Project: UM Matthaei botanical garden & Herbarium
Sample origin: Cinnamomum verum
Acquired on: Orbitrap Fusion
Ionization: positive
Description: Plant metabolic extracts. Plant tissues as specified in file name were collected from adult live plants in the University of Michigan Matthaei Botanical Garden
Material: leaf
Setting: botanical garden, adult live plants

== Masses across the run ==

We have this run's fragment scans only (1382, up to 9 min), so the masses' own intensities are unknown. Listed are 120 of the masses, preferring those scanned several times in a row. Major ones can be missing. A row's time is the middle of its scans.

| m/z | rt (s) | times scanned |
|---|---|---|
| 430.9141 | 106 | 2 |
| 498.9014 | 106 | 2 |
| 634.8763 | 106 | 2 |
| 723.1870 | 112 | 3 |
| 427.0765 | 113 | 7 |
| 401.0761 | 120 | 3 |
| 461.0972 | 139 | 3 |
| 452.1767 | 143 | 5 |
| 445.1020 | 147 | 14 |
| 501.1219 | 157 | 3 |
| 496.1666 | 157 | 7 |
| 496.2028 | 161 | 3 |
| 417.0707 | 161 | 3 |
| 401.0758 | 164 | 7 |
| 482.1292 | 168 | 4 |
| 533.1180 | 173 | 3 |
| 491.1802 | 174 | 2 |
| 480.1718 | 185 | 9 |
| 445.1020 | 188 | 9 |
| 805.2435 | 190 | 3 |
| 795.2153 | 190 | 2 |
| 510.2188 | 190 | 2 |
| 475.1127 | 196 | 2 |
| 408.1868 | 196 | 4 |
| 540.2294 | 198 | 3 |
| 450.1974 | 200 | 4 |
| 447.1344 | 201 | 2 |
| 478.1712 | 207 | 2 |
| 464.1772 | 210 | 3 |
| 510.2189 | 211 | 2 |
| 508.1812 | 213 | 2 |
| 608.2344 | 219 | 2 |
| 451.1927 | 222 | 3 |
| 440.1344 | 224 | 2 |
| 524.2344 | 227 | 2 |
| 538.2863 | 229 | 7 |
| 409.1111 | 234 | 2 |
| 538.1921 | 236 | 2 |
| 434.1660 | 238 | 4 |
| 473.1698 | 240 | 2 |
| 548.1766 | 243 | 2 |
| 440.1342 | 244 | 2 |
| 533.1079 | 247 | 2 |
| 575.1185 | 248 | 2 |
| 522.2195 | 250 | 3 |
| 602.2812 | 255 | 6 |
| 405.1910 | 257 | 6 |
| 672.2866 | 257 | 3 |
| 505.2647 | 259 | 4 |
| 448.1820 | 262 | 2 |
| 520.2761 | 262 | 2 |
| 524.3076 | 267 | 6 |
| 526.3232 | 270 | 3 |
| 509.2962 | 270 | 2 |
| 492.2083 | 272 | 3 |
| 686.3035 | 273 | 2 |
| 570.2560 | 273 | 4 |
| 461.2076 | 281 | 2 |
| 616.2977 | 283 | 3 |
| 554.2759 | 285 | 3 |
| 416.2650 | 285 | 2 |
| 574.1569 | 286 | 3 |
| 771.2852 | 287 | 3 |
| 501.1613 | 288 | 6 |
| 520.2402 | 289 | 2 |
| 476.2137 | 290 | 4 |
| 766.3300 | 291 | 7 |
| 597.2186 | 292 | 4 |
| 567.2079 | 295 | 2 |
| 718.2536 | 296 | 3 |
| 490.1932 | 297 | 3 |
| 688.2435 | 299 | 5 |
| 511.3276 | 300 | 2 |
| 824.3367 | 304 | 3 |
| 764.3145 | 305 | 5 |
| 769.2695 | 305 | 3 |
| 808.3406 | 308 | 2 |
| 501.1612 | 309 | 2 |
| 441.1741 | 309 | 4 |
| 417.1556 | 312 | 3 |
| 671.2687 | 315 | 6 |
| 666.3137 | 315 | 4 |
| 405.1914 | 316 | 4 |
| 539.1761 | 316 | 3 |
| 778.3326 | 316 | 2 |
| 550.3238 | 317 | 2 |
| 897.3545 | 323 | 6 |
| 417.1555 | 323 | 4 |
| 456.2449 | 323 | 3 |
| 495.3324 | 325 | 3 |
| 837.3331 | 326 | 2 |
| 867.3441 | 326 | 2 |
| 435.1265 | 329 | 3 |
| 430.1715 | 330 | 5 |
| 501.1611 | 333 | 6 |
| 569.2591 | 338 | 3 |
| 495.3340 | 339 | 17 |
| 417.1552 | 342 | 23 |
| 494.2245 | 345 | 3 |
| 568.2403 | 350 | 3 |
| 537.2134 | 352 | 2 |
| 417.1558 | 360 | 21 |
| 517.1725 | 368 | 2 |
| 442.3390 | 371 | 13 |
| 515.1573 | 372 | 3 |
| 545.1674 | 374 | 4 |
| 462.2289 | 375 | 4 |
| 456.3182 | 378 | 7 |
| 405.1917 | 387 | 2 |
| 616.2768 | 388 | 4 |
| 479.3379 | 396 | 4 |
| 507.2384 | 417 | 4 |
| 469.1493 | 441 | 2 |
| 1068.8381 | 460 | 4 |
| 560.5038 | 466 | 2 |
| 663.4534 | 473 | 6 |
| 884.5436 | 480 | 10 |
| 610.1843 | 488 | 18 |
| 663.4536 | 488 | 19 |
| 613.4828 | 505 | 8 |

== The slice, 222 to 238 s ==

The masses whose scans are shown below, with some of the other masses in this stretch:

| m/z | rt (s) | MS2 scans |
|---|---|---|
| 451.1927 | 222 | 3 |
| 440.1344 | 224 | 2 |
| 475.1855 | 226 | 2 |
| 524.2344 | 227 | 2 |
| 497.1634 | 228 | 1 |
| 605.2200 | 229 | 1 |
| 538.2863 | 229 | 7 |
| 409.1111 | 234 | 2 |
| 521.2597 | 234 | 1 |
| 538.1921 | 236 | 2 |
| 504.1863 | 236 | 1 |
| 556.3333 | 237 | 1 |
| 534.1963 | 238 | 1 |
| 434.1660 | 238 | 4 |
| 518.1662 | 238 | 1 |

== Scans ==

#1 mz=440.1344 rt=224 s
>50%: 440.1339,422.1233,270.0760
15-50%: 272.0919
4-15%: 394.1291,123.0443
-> Composition C23H22NO8+; not identified further. Estimated probability 0.96.
Peak assignments:
m/z 440.1339 C23H22NO8+ (precursor)
m/z 422.1233 C23H20NO7+ loss of H2O
m/z 394.1291 C22H20NO6+ loss of CH2O2
m/z 272.0919 C15H14NO4+
m/z 270.0760 C15H12NO4+
m/z 123.0443 C7H7O2+

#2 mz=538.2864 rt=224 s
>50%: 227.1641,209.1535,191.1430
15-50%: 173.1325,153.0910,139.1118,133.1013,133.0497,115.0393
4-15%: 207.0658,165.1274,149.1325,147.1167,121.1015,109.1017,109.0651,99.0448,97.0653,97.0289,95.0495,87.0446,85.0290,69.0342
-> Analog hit: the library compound | CC1CCC2(O1)C(C)(C)CC(OC1OC(COC3OCC(O)(CO)C3O)C(O)C(O)C1O)CC2(C)O | [M+NH4]+ | delta -2.0157 | -H2. Likely C24H40O12, observed as [M+NH4]+. The scaffold is a hypothesis.
Peak assignments:
m/z 227.1641 C13H23O3+
m/z 209.1535 C13H21O2+
m/z 191.1430 C13H19O+
m/z 173.1325 C13H17+
m/z 153.0910 C9H13O2+
m/z 149.1325 C11H17+
m/z 133.1013 C10H13+
m/z 133.0497 C5H9O4+
m/z 121.1015 C9H13+
m/z 115.0393 C5H7O3+
m/z 109.1017 C8H13+
m/z 99.0448 C5H7O2+
m/z 97.0653 C6H9O+
m/z 97.0289 C5H5O2+
m/z 95.0495 C6H7O+
m/z 87.0446 C4H7O2+
m/z 85.0290 C4H5O2+
m/z 69.0342 C4H5O+

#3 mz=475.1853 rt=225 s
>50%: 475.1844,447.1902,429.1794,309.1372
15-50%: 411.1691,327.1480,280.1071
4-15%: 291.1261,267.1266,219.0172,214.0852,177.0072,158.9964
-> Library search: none. Formula: undetermined. Mass differences fit CO to 447.1902, CH2O2 to 429.1794, CH2O2 + H2O to 411.1691.

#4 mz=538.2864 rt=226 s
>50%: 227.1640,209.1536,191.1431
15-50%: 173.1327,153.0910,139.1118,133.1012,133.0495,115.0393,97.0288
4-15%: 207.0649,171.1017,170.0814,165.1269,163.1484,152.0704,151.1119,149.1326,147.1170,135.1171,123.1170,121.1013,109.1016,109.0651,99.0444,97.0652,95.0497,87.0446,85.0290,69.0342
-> C24H44NO12+; most likely C24H40O12 as [M+NH4]+. No structure assigned. Estimated probability 0.98.
Peak assignments:
m/z 227.1640 C13H23O3+
m/z 209.1536 C13H21O2+
m/z 207.0649 C11H11O4+
m/z 191.1431 C13H19O+
m/z 173.1327 C13H17+
m/z 171.1017 C9H15O3+
m/z 170.0814 C8H12NO3+
m/z 165.1269 C11H17O+
m/z 163.1484 C12H19+
m/z 153.0910 C9H13O2+
m/z 152.0704 C8H10NO2+
m/z 151.1119 C10H15O+
m/z 149.1326 C11H17+
m/z 147.1170 C11H15+
m/z 139.1118 C9H15O+
m/z 135.1171 C10H15+
m/z 133.1012 C10H13+
m/z 133.0495 C5H9O4+
m/z 123.1170 C9H15+
m/z 121.1013 C9H13+
m/z 115.0393 C5H7O3+
m/z 109.1016 C8H13+
m/z 109.0651 C7H9O+
m/z 99.0444 C5H7O2+
m/z 97.0652 C6H9O+
m/z 97.0288 C5H5O2+
m/z 95.0497 C6H7O+
m/z 87.0446 C4H7O2+
m/z 85.0290 C4H5O2+
m/z 69.0342 C4H5O+

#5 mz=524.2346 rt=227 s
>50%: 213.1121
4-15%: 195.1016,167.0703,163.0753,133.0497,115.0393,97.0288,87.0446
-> C22H38NO13+; most likely C22H34O13 as [M+NH4]+. No structure assigned. Estimated probability 0.98. Class: Organooxygen compounds.
Peak assignments:
m/z 213.1121 C11H17O4+
m/z 195.1016 C11H15O3+
m/z 167.0703 C9H11O3+
m/z 163.0753 C10H11O2+
m/z 133.0497 C5H9O4+
m/z 115.0393 C5H7O3+
m/z 97.0288 C5H5O2+
m/z 87.0446 C4H7O2+
Chance of each structure for C22H34O13 [M+NH4]+:
COc1cc(CCCO)cc(OC)c1OC1OC(COC2OCC(O)C(O)C2O)C(O)C(O)C1O (in silico) (14%)
something else (86%)

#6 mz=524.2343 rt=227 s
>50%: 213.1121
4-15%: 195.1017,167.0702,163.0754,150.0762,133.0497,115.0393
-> C22H38NO13+; most likely C22H34O13 as [M+NH4]+. No structure assigned. Estimated probability 0.98. Class: Organooxygen compounds.
Peak assignments:
m/z 213.1121 C11H17O4+
m/z 195.1017 C11H15O3+
m/z 167.0702 C9H11O3+
m/z 163.0754 C10H11O2+
m/z 150.0762 C5H12NO4+
m/z 133.0497 C5H9O4+
m/z 115.0393 C5H7O3+
Chance of each structure for C22H34O13 [M+NH4]+:
COc1cc(CCCO)cc(OC)c1OC1OC(COC2OCC(O)C(O)C2O)C(O)C(O)C1O (in silico) (14%)
something else (86%)

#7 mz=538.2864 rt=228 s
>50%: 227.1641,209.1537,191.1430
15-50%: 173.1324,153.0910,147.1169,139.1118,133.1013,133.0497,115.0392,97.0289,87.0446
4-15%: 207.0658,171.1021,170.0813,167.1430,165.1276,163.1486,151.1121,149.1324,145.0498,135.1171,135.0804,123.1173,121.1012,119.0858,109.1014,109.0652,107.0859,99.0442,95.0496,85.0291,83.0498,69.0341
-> C24H44NO12+; most likely C24H40O12 as [M+NH4]+. No structure assigned. Estimated probability 0.98.
Peak assignments:
m/z 227.1641 C13H23O3+
m/z 209.1537 C13H21O2+
m/z 207.0658 C11H11O4+
m/z 191.1430 C13H19O+
m/z 173.1324 C13H17+
m/z 171.1021 C9H15O3+
m/z 170.0813 C8H12NO3+
m/z 167.1430 C11H19O+
m/z 165.1276 C11H17O+
m/z 163.1486 C12H19+
m/z 153.0910 C9H13O2+
m/z 151.1121 C10H15O+
m/z 149.1324 C11H17+
m/z 147.1169 C11H15+
m/z 145.0498 C6H9O4+
m/z 139.1118 C9H15O+
m/z 135.1171 C10H15+
m/z 135.0804 C9H11O+
m/z 133.1013 C10H13+
m/z 133.0497 C5H9O4+
m/z 123.1173 C9H15+
m/z 121.1012 C9H13+
m/z 119.0858 C9H11+
m/z 115.0392 C5H7O3+
m/z 109.1014 C8H13+
m/z 109.0652 C7H9O+
m/z 107.0859 C8H11+
m/z 99.0442 C5H7O2+
m/z 97.0289 C5H5O2+
m/z 95.0496 C6H7O+
m/z 87.0446 C4H7O2+
m/z 85.0291 C4H5O2+
m/z 83.0498 C5H7O+
m/z 69.0341 C4H5O+

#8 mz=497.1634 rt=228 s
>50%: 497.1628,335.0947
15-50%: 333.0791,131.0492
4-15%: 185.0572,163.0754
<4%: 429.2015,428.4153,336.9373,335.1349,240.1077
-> C21H30NaO12+; most likely C21H30O12 as [M+Na]+. No structure assigned. Estimated probability 0.97. Class: Fatty Acyls.
Peak assignments:
m/z 497.1628 C21H30NaO12+ (precursor)
m/z 335.1349 C14H23O9+
m/z 335.0947 C11H20NaO10+
m/z 333.0791 C11H18NaO10+
m/z 185.0572 C10H10NaO2+
m/z 163.0754 C10H11O2+
m/z 131.0492 C9H7O+
Chance of each structure for C21H30O12 [M+Na]+:
COc1cc(C=CCOC2OC(COC3OCC(O)(CO)C3O)C(O)C(O)C2O)ccc1O (14%)
something else (86%)

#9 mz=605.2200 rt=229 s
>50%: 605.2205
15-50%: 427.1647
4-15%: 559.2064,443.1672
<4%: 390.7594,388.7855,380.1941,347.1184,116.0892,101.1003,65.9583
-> Ion formula probably C28H38NaO13+. A better scan would help confirm this.

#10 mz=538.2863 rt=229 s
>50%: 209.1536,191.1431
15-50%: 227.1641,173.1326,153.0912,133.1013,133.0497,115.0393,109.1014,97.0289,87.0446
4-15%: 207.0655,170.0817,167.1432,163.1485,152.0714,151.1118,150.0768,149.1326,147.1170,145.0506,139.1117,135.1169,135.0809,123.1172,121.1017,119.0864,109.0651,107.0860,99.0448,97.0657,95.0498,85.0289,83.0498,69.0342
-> C24H44NO12+; most likely C24H40O12 as [M+NH4]+. No structure assigned. Estimated probability 0.99.
Peak assignments:
m/z 227.1641 C13H23O3+
m/z 209.1536 C13H21O2+
m/z 207.0655 C11H11O4+
m/z 191.1431 C13H19O+
m/z 173.1326 C13H17+
m/z 170.0817 C8H12NO3+
m/z 167.1432 C11H19O+
m/z 163.1485 C12H19+
m/z 153.0912 C9H13O2+
m/z 152.0714 C8H10NO2+
m/z 151.1118 C10H15O+
m/z 150.0768 C5H12NO4+
m/z 149.1326 C11H17+
m/z 147.1170 C11H15+
m/z 145.0506 C6H9O4+
m/z 139.1117 C9H15O+
m/z 135.1169 C10H15+
m/z 135.0809 C9H11O+
m/z 133.1013 C10H13+
m/z 133.0497 C5H9O4+
m/z 123.1172 C9H15+
m/z 121.1017 C9H13+
m/z 119.0864 C9H11+
m/z 115.0393 C5H7O3+
m/z 109.1014 C8H13+
m/z 109.0651 C7H9O+
m/z 107.0860 C8H11+
m/z 99.0448 C5H7O2+
m/z 97.0657 C6H9O+
m/z 97.0289 C5H5O2+
m/z 95.0498 C6H7O+
m/z 87.0446 C4H7O2+
m/z 85.0289 C4H5O2+
m/z 83.0498 C5H7O+
m/z 69.0342 C4H5O+

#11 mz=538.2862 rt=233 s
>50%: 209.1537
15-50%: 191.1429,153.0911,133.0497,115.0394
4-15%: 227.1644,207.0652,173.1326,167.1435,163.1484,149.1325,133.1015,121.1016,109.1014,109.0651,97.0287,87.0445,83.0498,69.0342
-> C24H44NO12+; most likely C24H40O12 as [M+NH4]+. No structure assigned. Estimated probability 0.98.
Peak assignments:
m/z 227.1644 C13H23O3+
m/z 209.1537 C13H21O2+
m/z 207.0652 C11H11O4+
m/z 191.1429 C13H19O+
m/z 173.1326 C13H17+
m/z 167.1435 C11H19O+
m/z 163.1484 C12H19+
m/z 153.0911 C9H13O2+
m/z 149.1325 C11H17+
m/z 133.1015 C10H13+
m/z 133.0497 C5H9O4+
m/z 121.1016 C9H13+
m/z 115.0394 C5H7O3+
m/z 109.1014 C8H13+
m/z 109.0651 C7H9O+
m/z 97.0287 C5H5O2+
m/z 87.0445 C4H7O2+
m/z 83.0498 C5H7O+
m/z 69.0342 C4H5O+

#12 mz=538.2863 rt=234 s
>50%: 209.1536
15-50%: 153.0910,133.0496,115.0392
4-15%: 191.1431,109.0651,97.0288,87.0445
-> C24H44NO12+; most likely C24H40O12 as [M+NH4]+. No structure assigned. Estimated probability 0.94.
Peak assignments:
m/z 209.1536 C13H21O2+
m/z 191.1431 C13H19O+
m/z 153.0910 C9H13O2+
m/z 133.0496 C5H9O4+
m/z 115.0392 C5H7O3+
m/z 109.0651 C7H9O+
m/z 97.0288 C5H5O2+
m/z 87.0445 C4H7O2+

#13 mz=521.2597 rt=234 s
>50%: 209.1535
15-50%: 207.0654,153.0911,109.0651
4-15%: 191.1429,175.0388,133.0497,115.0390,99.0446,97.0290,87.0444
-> Appears at about the same time as scan 2, and the two masses fit one molecule, C24H40O12, as [M+NH4]+ there and [M+H]+ here. That would make the ion C24H41O12+.
Peak assignments:
m/z 209.1535 C13H21O2+
m/z 207.0654 C11H11O4+
m/z 191.1429 C13H19O+
m/z 175.0388 C10H7O3+
m/z 153.0911 C9H13O2+
m/z 133.0497 C5H9O4+
m/z 115.0390 C5H7O3+
m/z 109.0651 C7H9O+
m/z 99.0446 C5H7O2+
m/z 97.0290 C5H5O2+
m/z 87.0444 C4H7O2+

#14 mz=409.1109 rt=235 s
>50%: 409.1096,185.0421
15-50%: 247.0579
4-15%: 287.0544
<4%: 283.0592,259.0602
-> C17H22NaO10+; most likely C17H22O10 as [M+Na]+. No structure assigned. Estimated probability 0.97.
Peak assignments:
m/z 409.1096 C17H22NaO10+ (precursor)
m/z 259.0602 C14H11O5+
m/z 247.0579 C11H12NaO5+
m/z 185.0421 C6H10NaO5+

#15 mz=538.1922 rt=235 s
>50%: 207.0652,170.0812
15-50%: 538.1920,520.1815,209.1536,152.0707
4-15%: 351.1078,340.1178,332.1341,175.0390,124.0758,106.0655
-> C25H32NO12+; most likely C25H31NO12 as [M+H]+. No structure assigned. Estimated probability 0.98.
Peak assignments:
m/z 538.1920 C25H32NO12+ (precursor)
m/z 520.1815 C25H30NO11+ loss of H2O
m/z 351.1078 C17H19O8+
m/z 340.1178 C19H18NO5+
m/z 332.1341 C14H22NO8+
m/z 209.1536 C13H21O2+
m/z 207.0652 C11H11O4+
m/z 175.0390 C10H7O3+
m/z 170.0812 C8H12NO3+
m/z 152.0707 C8H10NO2+
m/z 124.0758 C7H10NO+
m/z 106.0655 C7H8N+
Chance of each structure for C25H31NO12 [M+H]+:
COc1cc(C=CC(=O)OCC2OC(OCc3cnc(C)c(O)c3CO)C(O)C(O)C2O)cc(OC)c1O (in silico) (19%)
something else (81%)

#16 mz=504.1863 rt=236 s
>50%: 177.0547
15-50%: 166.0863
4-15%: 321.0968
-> Composition C25H30NO10+; not identified further. Estimated probability 0.99.
Peak assignments:
m/z 321.0968 C16H17O7+
m/z 177.0547 C10H9O3+
m/z 166.0863 C9H12NO2+

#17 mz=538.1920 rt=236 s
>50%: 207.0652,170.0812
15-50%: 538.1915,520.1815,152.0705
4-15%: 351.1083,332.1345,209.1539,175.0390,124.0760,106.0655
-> Composition C25H32NO12+; not identified further. Estimated probability 0.99.
Peak assignments:
m/z 538.1915 C25H32NO12+ (precursor)
m/z 520.1815 C25H30NO11+ loss of H2O
m/z 351.1083 C17H19O8+
m/z 332.1345 C14H22NO8+
m/z 209.1539 C13H21O2+
m/z 207.0652 C11H11O4+
m/z 175.0390 C10H7O3+
m/z 170.0812 C8H12NO3+
m/z 152.0705 C8H10NO2+
m/z 124.0760 C7H10NO+
m/z 106.0655 C7H8N+

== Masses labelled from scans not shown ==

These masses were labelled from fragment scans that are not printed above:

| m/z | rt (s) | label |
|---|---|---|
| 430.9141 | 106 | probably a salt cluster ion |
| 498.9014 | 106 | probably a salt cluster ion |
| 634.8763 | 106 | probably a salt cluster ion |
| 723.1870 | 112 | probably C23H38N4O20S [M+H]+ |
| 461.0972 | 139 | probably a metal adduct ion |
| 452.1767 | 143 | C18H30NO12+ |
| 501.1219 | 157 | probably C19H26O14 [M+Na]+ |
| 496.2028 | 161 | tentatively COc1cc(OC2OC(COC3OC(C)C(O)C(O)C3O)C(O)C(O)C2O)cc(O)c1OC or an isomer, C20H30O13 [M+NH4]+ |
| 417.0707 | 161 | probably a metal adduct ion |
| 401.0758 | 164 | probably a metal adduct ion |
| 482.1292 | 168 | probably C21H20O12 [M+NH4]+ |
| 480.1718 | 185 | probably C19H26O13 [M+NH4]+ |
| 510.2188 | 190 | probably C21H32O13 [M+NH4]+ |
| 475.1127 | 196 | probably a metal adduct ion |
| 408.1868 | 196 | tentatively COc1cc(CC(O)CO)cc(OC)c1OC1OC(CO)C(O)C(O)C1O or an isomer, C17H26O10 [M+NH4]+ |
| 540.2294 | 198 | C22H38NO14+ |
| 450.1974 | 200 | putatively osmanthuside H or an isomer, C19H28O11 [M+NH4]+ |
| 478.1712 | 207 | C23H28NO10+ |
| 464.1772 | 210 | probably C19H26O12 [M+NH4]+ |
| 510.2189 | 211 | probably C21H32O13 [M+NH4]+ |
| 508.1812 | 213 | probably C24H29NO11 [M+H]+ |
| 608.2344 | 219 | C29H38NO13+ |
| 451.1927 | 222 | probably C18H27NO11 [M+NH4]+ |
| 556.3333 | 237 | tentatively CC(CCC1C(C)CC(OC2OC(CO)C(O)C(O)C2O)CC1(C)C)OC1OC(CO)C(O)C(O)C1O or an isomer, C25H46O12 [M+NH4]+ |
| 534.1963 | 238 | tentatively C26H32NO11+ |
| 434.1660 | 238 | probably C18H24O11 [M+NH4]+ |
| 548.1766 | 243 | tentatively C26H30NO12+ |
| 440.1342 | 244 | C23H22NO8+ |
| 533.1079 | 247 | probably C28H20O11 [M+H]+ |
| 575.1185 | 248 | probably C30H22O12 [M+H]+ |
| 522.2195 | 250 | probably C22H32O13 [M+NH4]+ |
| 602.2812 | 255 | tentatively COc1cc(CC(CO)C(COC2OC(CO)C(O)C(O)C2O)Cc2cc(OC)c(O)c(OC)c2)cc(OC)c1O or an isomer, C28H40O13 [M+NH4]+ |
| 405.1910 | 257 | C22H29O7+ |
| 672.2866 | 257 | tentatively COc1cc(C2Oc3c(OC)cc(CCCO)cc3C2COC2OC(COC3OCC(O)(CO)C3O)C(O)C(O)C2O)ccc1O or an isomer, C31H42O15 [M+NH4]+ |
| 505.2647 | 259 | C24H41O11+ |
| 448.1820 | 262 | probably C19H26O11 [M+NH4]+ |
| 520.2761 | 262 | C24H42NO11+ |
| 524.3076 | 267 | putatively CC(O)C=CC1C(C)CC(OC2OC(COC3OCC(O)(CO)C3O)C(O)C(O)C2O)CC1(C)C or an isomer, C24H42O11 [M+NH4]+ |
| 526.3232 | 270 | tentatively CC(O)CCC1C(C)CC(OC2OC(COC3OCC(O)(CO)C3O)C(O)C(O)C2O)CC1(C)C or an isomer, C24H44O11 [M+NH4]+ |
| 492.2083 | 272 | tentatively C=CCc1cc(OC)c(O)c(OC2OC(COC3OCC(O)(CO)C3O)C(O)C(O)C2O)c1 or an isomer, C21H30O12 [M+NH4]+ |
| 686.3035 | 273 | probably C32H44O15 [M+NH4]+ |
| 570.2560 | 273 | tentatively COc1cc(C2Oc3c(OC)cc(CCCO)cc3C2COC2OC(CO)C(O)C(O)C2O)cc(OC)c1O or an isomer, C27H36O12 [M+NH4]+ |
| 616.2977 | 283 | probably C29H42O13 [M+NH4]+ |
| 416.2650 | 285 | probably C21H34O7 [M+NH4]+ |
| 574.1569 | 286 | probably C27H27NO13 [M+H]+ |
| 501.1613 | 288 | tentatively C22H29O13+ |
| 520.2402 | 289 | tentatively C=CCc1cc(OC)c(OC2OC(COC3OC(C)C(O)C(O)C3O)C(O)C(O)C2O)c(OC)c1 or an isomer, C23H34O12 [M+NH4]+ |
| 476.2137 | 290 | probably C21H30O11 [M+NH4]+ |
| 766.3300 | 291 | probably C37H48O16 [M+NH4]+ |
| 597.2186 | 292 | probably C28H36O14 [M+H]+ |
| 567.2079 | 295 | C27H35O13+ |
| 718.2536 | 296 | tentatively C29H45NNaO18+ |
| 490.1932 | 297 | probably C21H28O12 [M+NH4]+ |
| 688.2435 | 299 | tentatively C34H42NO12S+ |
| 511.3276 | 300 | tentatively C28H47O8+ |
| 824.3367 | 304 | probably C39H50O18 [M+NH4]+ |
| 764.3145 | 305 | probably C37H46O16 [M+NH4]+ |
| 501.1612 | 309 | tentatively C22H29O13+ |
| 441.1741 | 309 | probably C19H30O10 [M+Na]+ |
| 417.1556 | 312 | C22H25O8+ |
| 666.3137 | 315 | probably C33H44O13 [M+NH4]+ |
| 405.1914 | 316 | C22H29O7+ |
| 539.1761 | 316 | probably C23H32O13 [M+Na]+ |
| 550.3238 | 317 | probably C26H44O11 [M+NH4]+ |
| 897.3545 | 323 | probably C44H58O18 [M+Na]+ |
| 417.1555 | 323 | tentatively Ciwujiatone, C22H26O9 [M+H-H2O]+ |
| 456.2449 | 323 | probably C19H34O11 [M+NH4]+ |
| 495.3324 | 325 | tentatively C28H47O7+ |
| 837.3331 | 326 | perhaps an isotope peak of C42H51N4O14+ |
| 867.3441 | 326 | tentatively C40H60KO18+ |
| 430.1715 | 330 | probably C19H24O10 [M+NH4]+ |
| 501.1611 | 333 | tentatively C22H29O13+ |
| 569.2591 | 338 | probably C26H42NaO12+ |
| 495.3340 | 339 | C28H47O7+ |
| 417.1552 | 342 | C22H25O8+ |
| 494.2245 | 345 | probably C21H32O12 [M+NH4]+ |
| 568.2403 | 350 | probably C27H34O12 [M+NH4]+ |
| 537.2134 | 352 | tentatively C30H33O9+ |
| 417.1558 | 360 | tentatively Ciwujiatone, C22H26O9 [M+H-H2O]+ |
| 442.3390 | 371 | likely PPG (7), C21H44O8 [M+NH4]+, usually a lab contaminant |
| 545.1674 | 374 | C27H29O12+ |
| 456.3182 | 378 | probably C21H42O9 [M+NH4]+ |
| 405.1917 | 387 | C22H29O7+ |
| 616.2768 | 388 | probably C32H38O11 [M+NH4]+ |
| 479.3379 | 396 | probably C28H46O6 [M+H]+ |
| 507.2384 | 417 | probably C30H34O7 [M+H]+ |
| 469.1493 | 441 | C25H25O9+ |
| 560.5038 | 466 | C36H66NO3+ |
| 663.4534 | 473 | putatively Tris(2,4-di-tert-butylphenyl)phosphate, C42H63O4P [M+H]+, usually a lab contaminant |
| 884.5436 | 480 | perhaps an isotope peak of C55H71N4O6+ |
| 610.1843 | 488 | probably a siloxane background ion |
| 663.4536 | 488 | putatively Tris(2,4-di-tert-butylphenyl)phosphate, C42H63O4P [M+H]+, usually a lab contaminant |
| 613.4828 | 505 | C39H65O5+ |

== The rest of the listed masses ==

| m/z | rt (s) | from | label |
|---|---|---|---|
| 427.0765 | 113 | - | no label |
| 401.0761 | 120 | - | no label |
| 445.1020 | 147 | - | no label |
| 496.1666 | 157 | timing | probably [M+NH4]+ of the molecule that gives 501.1219 (C19H26O14) |
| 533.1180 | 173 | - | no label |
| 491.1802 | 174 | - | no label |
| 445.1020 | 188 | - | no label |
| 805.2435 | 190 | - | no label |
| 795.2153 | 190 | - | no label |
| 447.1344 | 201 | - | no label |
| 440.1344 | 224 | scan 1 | C23H22NO8+ |
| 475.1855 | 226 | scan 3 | no label |
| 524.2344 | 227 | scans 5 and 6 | probably C22H34O13 [M+NH4]+ |
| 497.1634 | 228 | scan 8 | probably C21H30O12 [M+Na]+ |
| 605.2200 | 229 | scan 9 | tentatively C28H38NaO13+ |
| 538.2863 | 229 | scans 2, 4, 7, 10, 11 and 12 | probably C24H40O12 [M+NH4]+ |
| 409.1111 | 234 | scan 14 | probably C17H22O10 [M+Na]+ |
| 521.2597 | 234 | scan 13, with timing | probably [M+H]+ of the molecule that gives 538.2863 (C24H40O12) |
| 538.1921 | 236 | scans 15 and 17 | probably C25H31NO12 [M+H]+ |
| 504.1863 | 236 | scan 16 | C25H30NO10+ |
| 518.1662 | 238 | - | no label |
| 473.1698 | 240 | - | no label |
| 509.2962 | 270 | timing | probably [M+H]+ of the molecule that gives 526.3232 (C24H44O11) |
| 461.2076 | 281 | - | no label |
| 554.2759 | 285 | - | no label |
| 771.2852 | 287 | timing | probably [M+Na]+ of the molecule that gives 766.3300 (C37H48O16) |
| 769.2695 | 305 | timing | probably [M+Na]+ of the molecule that gives 764.3145 (C37H46O16) |
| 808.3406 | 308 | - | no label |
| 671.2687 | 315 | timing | probably [M+Na]+ of the molecule that gives 666.3137 (C33H44O13) |
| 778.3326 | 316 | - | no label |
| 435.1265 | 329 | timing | probably [M+Na]+ of the molecule that gives 430.1715 (C19H24O10) |
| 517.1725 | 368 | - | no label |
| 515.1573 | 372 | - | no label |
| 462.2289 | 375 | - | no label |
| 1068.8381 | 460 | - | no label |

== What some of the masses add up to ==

- At 157 s, 2 masses probably come from one molecule, C19H26O14: 501.1219 [M+Na]+ and 496.1666 [M+NH4]+.
- At 229 s, 2 masses probably come from one molecule, C24H40O12: 538.2863 [M+NH4]+ and 521.2597 [M+H]+.
- At 270 s, 2 masses probably come from one molecule, tentatively CC(O)CCC1C(C)CC(OC2OC(COC3OCC(O)(CO)C3O)C(O)C(O)C2O)CC1(C)C or an isomer (C24H44O11): 526.3232 [M+NH4]+ and 509.2962 [M+H]+.
- At 291 s, 2 masses probably come from one molecule, C37H48O16: 766.3300 [M+NH4]+ and 771.2852 [M+Na]+.
- At 305 s, 2 masses probably come from one molecule, C37H46O16: 764.3145 [M+NH4]+ and 769.2695 [M+Na]+.
- At 315 s, 2 masses probably come from one molecule, C33H44O13: 666.3137 [M+NH4]+ and 671.2687 [M+Na]+.
- At 330 s, 2 masses probably come from one molecule, C19H24O10: 430.1715 [M+NH4]+ and 435.1265 [M+Na]+.